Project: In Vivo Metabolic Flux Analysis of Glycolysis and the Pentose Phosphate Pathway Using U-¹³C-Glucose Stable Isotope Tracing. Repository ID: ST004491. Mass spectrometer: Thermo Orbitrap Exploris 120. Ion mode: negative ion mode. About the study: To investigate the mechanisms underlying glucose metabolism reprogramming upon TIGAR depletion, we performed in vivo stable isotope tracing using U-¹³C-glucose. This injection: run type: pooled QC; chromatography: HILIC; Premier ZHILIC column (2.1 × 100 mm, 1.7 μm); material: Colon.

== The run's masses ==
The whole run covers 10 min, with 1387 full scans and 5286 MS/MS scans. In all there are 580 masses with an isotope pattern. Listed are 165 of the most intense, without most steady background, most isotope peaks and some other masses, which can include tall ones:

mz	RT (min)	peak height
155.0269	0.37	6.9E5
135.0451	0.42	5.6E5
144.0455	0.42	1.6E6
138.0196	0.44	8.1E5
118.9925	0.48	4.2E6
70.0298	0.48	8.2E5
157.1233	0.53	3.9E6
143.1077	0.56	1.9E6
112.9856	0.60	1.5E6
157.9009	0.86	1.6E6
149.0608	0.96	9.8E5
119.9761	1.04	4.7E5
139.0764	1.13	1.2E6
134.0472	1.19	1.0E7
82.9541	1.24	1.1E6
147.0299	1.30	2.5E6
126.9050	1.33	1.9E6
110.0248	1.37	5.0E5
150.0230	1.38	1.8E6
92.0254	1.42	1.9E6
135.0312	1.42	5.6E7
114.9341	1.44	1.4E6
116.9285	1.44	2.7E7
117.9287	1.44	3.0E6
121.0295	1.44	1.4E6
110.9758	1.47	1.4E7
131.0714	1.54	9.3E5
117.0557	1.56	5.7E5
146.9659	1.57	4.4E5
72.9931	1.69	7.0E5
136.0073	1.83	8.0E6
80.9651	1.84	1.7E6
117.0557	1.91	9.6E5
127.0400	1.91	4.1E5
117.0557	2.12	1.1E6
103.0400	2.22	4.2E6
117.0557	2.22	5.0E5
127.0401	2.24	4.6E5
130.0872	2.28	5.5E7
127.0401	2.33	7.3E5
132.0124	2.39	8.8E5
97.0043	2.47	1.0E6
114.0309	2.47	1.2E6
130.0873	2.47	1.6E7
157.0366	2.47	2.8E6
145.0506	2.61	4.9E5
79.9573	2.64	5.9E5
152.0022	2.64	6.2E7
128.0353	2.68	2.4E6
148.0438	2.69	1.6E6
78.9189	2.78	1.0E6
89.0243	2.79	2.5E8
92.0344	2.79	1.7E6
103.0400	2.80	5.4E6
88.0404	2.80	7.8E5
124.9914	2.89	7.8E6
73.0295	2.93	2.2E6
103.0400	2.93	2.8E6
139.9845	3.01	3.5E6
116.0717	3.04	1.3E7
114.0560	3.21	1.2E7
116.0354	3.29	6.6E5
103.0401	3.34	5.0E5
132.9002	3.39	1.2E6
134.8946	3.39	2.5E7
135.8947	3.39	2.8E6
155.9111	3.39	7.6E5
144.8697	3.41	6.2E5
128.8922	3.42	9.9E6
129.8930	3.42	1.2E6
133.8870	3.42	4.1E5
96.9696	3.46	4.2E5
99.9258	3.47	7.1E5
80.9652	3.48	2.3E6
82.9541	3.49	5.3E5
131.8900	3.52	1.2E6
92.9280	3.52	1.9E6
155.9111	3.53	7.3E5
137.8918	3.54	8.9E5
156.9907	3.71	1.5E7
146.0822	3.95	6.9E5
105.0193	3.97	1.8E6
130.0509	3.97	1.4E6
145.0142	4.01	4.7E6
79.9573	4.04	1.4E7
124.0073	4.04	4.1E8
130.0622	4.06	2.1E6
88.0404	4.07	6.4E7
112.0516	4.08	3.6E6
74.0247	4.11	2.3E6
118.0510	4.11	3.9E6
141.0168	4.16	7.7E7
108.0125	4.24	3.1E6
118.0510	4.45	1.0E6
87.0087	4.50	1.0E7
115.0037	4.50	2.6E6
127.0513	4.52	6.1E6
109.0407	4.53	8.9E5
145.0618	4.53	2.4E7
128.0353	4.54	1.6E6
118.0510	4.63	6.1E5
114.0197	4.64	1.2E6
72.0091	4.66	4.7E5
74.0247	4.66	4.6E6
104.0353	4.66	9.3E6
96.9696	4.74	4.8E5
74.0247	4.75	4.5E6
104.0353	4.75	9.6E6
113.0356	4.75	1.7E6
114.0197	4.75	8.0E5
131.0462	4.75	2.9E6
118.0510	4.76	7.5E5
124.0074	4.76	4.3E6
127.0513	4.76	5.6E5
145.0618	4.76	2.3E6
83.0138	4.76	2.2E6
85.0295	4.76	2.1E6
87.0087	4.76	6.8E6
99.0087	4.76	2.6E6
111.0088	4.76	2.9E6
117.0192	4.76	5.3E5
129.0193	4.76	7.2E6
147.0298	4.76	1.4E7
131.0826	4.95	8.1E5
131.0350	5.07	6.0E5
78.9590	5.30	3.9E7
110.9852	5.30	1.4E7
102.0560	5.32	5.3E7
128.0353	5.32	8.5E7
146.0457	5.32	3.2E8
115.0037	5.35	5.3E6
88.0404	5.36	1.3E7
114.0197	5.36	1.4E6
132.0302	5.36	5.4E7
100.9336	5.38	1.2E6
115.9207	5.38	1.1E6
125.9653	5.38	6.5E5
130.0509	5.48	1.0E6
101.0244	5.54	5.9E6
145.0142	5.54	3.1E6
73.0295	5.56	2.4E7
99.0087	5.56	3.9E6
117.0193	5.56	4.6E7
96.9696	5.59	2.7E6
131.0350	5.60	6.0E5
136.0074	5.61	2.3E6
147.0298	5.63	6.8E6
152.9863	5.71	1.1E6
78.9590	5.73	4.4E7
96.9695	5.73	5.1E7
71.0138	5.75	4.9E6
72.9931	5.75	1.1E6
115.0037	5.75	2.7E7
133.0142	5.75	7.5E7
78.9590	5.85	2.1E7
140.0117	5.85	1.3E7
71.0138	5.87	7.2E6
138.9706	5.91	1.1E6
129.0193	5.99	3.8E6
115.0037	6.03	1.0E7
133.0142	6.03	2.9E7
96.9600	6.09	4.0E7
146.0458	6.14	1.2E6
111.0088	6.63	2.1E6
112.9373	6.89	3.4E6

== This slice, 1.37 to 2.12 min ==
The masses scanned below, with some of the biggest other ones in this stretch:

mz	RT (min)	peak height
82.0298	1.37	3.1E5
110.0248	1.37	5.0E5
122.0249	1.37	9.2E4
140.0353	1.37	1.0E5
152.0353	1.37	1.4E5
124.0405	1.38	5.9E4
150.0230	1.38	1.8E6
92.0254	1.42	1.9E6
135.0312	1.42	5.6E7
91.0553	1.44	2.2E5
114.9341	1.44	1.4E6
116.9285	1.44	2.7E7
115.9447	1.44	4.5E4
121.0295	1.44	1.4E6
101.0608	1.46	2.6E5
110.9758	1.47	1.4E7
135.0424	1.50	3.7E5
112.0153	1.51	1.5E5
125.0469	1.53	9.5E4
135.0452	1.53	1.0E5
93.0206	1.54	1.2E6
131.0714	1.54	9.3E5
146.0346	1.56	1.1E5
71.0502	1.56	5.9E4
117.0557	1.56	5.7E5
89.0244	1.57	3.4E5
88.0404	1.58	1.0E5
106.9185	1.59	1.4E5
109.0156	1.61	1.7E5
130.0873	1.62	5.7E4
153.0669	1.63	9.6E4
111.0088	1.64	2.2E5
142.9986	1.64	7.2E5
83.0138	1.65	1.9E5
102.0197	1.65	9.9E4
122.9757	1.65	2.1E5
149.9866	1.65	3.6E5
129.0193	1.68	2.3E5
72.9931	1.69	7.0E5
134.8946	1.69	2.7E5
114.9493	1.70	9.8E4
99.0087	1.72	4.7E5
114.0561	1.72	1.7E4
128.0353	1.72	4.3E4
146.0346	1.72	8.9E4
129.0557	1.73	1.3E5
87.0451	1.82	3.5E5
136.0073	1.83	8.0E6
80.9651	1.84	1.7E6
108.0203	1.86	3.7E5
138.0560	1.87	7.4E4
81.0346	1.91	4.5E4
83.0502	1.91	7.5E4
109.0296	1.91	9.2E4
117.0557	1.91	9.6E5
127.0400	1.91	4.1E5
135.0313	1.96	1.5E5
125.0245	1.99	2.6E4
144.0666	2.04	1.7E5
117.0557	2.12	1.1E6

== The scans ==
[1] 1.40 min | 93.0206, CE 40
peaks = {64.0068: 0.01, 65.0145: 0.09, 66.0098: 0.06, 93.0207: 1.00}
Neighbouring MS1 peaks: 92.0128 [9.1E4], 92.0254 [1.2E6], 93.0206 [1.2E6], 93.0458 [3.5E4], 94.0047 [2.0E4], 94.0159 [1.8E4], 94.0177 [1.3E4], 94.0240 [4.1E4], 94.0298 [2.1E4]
C3HN4-; most likely C3H2N4 as [M-H]-. No structure assigned.

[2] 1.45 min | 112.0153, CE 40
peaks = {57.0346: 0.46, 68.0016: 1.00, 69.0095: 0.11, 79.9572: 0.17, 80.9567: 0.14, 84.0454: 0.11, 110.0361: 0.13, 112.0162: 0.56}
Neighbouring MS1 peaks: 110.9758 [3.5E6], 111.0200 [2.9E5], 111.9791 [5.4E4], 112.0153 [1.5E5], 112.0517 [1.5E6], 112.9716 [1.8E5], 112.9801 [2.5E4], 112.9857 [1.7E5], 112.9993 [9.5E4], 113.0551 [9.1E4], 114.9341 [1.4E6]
C3H2N3O2-; most likely C3H3N3O2 as [M-H]-. No structure assigned. A better scan would help confirm this. (p = 0.92) The spectrum may be mixed.
Structure candidates for C3H3N3O2 [M-H]-, most likely first:
2-amino-1H-imidazole-4,5-dione, NC1=NC(=O)C(=O)N1, p=7%
1H-1,3,5-triazine-2,4-dione, O=c1nc[nH]c(=O)[nH]1, p=3%
something else, p=90%

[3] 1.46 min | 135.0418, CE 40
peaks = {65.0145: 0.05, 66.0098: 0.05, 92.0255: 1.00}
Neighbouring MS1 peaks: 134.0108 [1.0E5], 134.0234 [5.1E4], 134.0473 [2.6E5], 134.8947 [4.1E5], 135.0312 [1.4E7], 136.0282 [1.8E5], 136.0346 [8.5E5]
C4H3N6-; most likely C4H4N6 as [M-H]-. No structure assigned. The spectrum may be mixed.

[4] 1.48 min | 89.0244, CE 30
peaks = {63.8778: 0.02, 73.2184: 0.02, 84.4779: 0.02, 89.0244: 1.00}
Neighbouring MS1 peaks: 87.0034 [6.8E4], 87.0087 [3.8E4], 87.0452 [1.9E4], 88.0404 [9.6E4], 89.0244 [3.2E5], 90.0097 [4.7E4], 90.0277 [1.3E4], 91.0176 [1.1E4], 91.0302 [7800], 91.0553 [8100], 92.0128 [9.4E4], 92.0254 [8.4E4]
The ion is C3H5O3-. A better scan would help confirm this.

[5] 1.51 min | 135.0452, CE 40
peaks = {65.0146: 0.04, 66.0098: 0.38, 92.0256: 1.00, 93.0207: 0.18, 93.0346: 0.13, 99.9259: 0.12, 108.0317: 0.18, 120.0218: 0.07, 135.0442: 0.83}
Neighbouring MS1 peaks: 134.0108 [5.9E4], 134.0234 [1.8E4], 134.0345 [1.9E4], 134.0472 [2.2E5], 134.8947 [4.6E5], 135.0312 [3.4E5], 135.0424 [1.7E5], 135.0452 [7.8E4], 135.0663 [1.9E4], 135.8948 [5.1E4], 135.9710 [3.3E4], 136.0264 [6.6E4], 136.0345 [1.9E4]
C8H7O2-; most likely C8H8O2 as [M-H]-. No structure assigned. The spectrum may be mixed.

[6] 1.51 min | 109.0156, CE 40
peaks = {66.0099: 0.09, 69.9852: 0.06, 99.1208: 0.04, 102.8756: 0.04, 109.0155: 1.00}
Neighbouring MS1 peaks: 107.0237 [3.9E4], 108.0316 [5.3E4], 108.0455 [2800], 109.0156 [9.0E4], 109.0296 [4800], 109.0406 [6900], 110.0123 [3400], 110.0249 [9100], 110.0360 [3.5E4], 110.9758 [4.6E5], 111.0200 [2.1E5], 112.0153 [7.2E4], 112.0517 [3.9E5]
Best ion formula, uncertain: C3HN4O-.

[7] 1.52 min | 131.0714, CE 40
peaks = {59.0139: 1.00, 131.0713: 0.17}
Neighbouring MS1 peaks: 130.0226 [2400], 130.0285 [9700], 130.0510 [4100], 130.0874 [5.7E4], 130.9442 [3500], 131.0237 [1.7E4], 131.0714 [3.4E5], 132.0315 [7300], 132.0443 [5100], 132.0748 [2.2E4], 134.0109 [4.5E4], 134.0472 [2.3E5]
The ion is C6H11O3-. A better scan would help confirm this. (p = 0.98)

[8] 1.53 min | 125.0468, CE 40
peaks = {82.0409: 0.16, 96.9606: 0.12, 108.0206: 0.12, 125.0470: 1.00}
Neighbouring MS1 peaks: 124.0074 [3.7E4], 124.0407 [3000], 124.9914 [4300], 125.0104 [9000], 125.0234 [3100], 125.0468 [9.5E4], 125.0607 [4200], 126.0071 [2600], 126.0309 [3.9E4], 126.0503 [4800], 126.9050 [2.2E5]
Fragment formulas: 108.0206 C4H2N3O-, 82.0409 C3H4N3-. C4H5N4O-; most likely C4H6N4O as [M-H]-. No structure assigned. (p = 0.98).
Structure candidates for C4H6N4O [M-H]-, most likely first:
5-Aminoimidazole-4-carboxamide, NC(=O)c1nc[nH]c1N, p=32%
5-amino-1H-pyrazole-4-carboxamide, NC(=O)c1cn[nH]c1N, p=3%
something else, p=65%

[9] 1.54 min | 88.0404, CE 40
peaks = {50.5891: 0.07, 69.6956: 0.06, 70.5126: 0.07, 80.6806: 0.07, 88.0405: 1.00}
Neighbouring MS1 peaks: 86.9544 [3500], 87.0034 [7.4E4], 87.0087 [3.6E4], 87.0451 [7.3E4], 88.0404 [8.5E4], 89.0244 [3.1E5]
The ion is C3H6NO2-. A better scan would help confirm this.

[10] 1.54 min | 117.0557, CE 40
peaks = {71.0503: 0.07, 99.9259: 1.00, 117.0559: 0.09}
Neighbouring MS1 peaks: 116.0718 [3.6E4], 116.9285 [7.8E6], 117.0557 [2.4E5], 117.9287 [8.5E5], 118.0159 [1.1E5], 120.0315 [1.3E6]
Best ion formula, uncertain: C5H9O3-. A better scan would help confirm this. The spectrum may be mixed.

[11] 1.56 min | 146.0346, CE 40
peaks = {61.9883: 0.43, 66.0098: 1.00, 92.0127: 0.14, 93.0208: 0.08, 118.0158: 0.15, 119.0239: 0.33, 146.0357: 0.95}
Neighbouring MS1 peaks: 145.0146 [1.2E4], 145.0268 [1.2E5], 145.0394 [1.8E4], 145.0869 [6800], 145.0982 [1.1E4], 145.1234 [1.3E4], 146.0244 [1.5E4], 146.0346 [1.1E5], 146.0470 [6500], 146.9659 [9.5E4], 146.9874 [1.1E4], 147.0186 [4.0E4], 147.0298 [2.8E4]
Best ion formula, uncertain: C7H4N3O-.

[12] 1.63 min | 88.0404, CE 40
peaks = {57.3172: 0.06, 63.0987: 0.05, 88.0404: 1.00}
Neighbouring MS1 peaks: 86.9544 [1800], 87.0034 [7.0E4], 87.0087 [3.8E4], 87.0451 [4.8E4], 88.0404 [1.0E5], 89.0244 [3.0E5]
The ion is C3H6NO2-. A better scan would help confirm this.

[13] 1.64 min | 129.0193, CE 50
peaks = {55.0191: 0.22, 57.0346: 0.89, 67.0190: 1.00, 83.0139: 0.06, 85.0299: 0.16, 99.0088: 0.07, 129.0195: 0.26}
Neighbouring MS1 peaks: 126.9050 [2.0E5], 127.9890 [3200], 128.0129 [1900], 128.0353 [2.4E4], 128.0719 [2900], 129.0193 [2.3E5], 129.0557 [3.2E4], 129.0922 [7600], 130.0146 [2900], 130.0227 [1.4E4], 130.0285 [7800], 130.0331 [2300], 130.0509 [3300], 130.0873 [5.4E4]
Fragment formulas: 67.0190 C4H3O-, 57.0346 C3H5O-, 55.0191 C3H3O-. The ion is C5H5O4-. (p = 1.00)

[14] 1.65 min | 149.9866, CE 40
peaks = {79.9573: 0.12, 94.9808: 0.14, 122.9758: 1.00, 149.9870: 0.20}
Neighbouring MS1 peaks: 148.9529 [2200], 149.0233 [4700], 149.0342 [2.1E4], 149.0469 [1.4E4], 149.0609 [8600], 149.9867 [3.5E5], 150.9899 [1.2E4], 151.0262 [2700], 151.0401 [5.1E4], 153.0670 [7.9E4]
C3H4NO4S-; most likely C3H5NO4S as [M-H]-. No structure assigned. (p = 0.86)

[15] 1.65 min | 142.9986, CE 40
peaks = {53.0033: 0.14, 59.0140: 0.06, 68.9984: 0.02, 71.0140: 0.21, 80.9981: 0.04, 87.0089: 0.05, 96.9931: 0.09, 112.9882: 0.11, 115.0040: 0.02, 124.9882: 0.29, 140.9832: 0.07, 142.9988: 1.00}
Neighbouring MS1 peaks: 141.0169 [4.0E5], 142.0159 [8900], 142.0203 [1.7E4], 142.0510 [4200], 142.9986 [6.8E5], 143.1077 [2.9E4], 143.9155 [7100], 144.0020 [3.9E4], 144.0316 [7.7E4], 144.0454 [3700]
Assigned product ions: 112.9882 C4HO4-, 71.0140 C3H3O2-, 53.0033 C3HO-. The ion is C5H3O5-. (p = 1.00)

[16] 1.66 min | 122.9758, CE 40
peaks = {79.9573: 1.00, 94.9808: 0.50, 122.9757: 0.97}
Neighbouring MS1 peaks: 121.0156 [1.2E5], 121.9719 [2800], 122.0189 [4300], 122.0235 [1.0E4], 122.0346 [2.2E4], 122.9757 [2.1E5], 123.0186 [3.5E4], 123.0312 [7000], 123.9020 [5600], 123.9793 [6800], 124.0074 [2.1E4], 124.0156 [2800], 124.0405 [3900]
C2H3O4S-; most likely C2H4O4S as [M-H]-. No structure assigned. (p = 1.00). Class: Organic sulfonic acids and derivatives.
Structure candidates for C2H4O4S [M-H]-, most likely first:
Sulfoacetaldehyde, O=CCS(=O)(=O)O, p=48%
oxirane-2-sulfonic acid, O=S(=O)(O)C1CO1, p=4%
something else, p=48%

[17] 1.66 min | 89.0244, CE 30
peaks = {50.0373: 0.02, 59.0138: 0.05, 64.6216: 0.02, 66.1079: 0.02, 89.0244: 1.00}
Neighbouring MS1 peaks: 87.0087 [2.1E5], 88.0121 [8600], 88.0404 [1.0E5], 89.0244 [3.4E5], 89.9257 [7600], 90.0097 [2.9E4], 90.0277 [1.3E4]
The ion is C3H5O3-. A better scan would help confirm this.

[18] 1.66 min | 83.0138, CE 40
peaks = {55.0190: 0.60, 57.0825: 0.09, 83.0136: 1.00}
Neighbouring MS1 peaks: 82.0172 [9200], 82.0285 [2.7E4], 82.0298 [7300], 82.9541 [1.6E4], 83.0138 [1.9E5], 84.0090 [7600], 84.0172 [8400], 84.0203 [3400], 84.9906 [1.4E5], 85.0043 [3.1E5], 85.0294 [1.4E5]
Best ion formula, uncertain: C4H3O2-. Possibly formed in the source. (p = 0.88)

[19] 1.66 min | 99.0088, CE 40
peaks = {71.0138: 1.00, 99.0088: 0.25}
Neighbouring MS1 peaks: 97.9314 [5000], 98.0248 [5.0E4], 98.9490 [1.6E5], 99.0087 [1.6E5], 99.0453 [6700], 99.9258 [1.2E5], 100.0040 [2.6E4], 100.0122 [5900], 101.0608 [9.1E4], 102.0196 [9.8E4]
C4H3O3-; most likely C4H4O3 as [M-H]-. No structure assigned. (p = 0.94)

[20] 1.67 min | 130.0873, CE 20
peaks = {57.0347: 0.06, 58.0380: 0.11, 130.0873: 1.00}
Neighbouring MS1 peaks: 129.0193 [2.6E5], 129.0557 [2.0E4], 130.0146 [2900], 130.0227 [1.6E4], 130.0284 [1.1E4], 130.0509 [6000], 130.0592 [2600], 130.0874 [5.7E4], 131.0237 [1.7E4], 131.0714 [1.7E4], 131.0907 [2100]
Best ion formula, uncertain: C6H12NO2-.

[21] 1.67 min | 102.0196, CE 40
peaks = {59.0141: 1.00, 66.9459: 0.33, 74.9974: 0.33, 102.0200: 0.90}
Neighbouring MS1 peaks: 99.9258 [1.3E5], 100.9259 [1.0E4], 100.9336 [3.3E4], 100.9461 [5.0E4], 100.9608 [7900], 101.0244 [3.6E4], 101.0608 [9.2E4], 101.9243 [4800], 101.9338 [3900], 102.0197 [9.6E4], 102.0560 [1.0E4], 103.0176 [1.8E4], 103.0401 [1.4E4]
C3H4NO3-; most likely C3H5NO3 as [M-H]-. No structure assigned. (p = 0.88)

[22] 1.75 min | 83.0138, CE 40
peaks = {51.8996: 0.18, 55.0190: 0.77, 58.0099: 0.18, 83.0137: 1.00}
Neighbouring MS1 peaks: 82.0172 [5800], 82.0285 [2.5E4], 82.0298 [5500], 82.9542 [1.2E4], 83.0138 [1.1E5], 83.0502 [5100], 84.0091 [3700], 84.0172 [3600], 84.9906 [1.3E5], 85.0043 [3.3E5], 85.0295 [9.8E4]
C4H3O2-; most likely C4H4O2 as [M-H]-. No structure assigned. (p = 0.89).
Structure candidates for C4H4O2 [M-H]-, most likely first:
Penitricin D, C=C1C(=O)C1O, p=9%
2(5H)-Furanone, O=C1C=CCO1, p=7%
2-methylideneoxetan-3-one, C=C1OCC1=O, p=4%
Diketene, C=C1CC(=O)O1, p=4%
something else, p=76%

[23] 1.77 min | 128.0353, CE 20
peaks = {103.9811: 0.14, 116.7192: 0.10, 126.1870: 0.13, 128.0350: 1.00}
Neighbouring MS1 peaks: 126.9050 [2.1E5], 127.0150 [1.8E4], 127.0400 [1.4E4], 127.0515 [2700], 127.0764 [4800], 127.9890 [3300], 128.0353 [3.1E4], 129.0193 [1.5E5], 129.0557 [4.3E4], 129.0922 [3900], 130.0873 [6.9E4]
The ion is C5H6NO3-. A better scan would help confirm this.

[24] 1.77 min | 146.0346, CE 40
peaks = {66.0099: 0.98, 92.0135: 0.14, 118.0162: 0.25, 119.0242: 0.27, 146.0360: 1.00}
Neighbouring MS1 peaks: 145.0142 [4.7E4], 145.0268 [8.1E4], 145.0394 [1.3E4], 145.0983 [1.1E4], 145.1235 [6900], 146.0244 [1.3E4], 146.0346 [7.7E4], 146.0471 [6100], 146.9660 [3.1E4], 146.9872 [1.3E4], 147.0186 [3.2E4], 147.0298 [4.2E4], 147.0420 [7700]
Best ion formula, uncertain: C7H4N3O-. (p = 0.68)

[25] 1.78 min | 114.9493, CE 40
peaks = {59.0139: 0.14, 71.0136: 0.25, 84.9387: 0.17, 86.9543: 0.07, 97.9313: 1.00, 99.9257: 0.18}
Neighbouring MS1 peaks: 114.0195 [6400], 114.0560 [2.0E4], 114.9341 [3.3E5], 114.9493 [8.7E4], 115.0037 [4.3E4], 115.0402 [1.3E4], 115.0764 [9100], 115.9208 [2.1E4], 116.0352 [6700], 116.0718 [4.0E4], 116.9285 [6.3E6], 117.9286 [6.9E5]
Likely inorganic or metal-containing ion. (p = 0.80) The spectrum may be mixed.

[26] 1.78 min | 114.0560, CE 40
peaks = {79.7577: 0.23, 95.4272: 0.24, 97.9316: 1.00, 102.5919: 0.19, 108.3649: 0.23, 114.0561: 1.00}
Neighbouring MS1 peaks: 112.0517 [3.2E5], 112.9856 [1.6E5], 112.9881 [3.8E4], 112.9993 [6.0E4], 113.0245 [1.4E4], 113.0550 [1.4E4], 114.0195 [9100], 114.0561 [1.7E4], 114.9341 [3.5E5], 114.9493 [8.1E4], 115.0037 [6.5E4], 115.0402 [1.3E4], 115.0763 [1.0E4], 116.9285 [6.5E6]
Best ion formula, uncertain: C5H8NO2-. A better scan would help confirm this. Much of the strong signal is not assigned to this ion.

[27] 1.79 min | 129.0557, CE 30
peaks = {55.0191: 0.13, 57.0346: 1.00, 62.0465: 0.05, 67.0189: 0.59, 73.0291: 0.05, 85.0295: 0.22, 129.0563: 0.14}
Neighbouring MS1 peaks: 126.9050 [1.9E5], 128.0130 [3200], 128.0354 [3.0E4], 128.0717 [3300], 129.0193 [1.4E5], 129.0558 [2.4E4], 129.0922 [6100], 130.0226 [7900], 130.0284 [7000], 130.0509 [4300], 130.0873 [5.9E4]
The ion is C6H9O3-. A better scan would help confirm this. (p = 0.98) The spectrum may be mixed.

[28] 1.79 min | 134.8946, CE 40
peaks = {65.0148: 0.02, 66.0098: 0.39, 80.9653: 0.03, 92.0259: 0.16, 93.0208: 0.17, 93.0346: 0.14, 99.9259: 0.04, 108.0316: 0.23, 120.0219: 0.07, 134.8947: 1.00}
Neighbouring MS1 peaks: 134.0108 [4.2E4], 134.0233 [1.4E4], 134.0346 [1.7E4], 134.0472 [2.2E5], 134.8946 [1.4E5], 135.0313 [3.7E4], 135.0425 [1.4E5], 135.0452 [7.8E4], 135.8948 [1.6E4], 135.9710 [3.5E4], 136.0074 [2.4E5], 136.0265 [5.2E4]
No annotation. The spectrum may be mixed.

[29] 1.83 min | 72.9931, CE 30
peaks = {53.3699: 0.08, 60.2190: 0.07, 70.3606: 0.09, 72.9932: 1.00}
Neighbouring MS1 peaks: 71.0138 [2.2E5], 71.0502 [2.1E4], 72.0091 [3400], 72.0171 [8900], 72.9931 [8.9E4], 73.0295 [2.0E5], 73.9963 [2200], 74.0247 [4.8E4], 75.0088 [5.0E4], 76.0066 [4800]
Best ion formula, uncertain: C2HO3-. Possibly formed in the source. The spectrum may be mixed.

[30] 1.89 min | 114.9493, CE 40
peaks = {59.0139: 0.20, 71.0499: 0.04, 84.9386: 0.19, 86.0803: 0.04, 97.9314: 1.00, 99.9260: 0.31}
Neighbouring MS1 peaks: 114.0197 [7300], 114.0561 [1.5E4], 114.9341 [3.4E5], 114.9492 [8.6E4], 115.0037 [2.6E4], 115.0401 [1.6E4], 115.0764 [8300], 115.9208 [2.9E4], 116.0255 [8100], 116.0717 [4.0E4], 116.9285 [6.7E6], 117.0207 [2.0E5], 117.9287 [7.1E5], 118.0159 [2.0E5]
Likely inorganic or metal-containing ion. (p = 0.80) The spectrum may be mixed.

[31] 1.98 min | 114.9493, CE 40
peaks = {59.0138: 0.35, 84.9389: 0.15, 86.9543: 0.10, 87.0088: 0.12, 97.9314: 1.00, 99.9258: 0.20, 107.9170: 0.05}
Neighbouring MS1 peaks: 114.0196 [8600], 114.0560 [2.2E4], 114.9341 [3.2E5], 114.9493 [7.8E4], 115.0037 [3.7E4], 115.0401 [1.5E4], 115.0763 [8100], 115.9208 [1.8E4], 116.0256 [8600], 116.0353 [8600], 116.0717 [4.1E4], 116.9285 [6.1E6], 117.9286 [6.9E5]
Likely inorganic or metal-containing ion. (p = 0.80) The spectrum may be mixed.

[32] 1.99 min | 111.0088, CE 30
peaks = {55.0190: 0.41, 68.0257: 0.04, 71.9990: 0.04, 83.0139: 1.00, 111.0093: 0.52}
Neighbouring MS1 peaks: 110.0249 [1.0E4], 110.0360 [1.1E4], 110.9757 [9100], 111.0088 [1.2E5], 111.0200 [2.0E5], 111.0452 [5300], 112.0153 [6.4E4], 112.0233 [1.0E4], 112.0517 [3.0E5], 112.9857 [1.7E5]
Assigned ions: 83.0139 C4H3O2-, 55.0190 C3H3O-. C5H3O3-; most likely C5H4O3 as [M-H]-. No structure assigned. (p = 0.98).
Structure candidates for C5H4O3 [M-H]-, most likely first:
3-hydroxy-2H-pyran-2-one, O=c1occcc1O, p=13%
2-hydroxyfuran-3-carbaldehyde, O=Cc1ccoc1O, p=6%
5-hydroxyfuran-2-carbaldehyde, O=Cc1ccc(O)o1, p=6%
3-hydroxyfuran-2-carbaldehyde, O=Cc1occc1O, p=4%
5-hydroxycyclopent-3-ene-1,2-dione, O=C1C=CC(O)C1=O (in silico), p=4%
something else, p=67%

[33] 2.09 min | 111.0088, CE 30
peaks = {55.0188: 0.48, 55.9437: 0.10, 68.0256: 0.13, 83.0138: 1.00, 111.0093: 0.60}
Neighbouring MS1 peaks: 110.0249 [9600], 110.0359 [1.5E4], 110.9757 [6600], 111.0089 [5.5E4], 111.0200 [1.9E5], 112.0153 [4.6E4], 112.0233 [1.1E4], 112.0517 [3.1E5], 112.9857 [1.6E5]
Assigned ions: 83.0138 C4H3O2-, 55.0188 C3H3O-. C5H3O3-; most likely C5H4O3 as [M-H]-. No structure assigned. (p = 0.98).
Structure candidates for C5H4O3 [M-H]-, most likely first:
3-hydroxy-2H-pyran-2-one, O=c1occcc1O, p=13%
2-hydroxyfuran-3-carbaldehyde, O=Cc1ccoc1O, p=6%
5-hydroxyfuran-2-carbaldehyde, O=Cc1ccc(O)o1, p=6%
3-hydroxyfuran-2-carbaldehyde, O=Cc1occc1O, p=4%
5-hydroxycyclopent-3-ene-1,2-dione, O=C1C=CC(O)C1=O (in silico), p=4%
something else, p=67%

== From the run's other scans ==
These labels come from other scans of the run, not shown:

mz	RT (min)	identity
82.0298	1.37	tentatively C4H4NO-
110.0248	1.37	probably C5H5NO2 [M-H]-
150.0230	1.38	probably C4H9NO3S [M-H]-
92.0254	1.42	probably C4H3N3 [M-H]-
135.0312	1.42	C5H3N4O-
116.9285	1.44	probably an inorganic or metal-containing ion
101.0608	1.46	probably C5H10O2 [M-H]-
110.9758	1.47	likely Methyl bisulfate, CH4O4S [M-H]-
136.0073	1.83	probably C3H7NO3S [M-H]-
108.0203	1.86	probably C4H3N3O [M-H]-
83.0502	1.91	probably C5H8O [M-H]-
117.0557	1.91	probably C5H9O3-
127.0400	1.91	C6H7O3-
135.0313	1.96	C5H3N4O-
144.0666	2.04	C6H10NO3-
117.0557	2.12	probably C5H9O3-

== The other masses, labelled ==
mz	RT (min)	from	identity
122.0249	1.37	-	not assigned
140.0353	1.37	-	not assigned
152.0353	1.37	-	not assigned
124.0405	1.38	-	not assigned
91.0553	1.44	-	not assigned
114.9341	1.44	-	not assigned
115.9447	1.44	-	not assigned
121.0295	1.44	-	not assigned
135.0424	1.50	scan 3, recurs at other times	probably C4H4N6 [M-H]- (the spectrum may be mixed) (perhaps background, or a peak's tail)
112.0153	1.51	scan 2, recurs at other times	probably C3H3N3O2 [M-H]- (the spectrum may be mixed) (perhaps background, or a peak's tail)
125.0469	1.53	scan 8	probably C4H6N4O [M-H]-
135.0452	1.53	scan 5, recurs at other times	probably C8H8O2 [M-H]- (the spectrum may be mixed) (perhaps background, or a peak's tail)
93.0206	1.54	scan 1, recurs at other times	probably C3H2N4 [M-H]- (perhaps background, or a peak's tail)
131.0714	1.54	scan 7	probably C6H11O3-
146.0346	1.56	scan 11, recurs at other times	tentatively C7H4N3O- (perhaps background, or a peak's tail)
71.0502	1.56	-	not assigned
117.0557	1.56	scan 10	tentatively C5H9O3- (the spectrum may be mixed)
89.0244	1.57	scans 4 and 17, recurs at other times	probably C3H5O3- (perhaps background, or a peak's tail)
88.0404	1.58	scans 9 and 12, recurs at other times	probably C3H6NO2- (perhaps background, or a peak's tail)
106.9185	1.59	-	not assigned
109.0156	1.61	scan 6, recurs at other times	tentatively C3HN4O- (perhaps background, or a peak's tail)
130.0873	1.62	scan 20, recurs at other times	tentatively C6H12NO2- (perhaps background, or a peak's tail)
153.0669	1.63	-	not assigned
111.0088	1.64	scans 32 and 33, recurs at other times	probably C5H4O3 [M-H]- (perhaps background, or a peak's tail)
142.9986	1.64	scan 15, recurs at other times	C5H3O5- (perhaps background, or a peak's tail)
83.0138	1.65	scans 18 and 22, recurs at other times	probably C4H4O2 [M-H]- (perhaps background, or a peak's tail)
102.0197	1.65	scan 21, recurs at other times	probably C3H5NO3 [M-H]- (perhaps background, or a peak's tail)
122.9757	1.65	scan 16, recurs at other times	probably C2H4O4S [M-H]- (perhaps background, or a peak's tail)
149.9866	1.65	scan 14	probably C3H5NO4S [M-H]-
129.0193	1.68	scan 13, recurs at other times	C5H5O4- (perhaps background, or a peak's tail)
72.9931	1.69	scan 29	tentatively C2HO3- (the spectrum may be mixed)
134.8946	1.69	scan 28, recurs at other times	not assigned (perhaps background, or a peak's tail)
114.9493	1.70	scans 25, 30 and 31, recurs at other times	probably an inorganic or metal-containing ion (perhaps background, or a peak's tail)
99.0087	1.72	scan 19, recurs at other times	probably C4H4O3 [M-H]- (perhaps background, or a peak's tail)
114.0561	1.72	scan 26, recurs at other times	tentatively C5H8NO2- (the spectrum may be mixed) (perhaps background, or a peak's tail)
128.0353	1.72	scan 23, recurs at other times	probably C5H6NO3- (perhaps background, or a peak's tail)
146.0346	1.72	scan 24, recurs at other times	tentatively C7H4N3O- (perhaps background, or a peak's tail)
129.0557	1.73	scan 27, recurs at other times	probably C6H9O3- (the spectrum may be mixed) (perhaps background, or a peak's tail)
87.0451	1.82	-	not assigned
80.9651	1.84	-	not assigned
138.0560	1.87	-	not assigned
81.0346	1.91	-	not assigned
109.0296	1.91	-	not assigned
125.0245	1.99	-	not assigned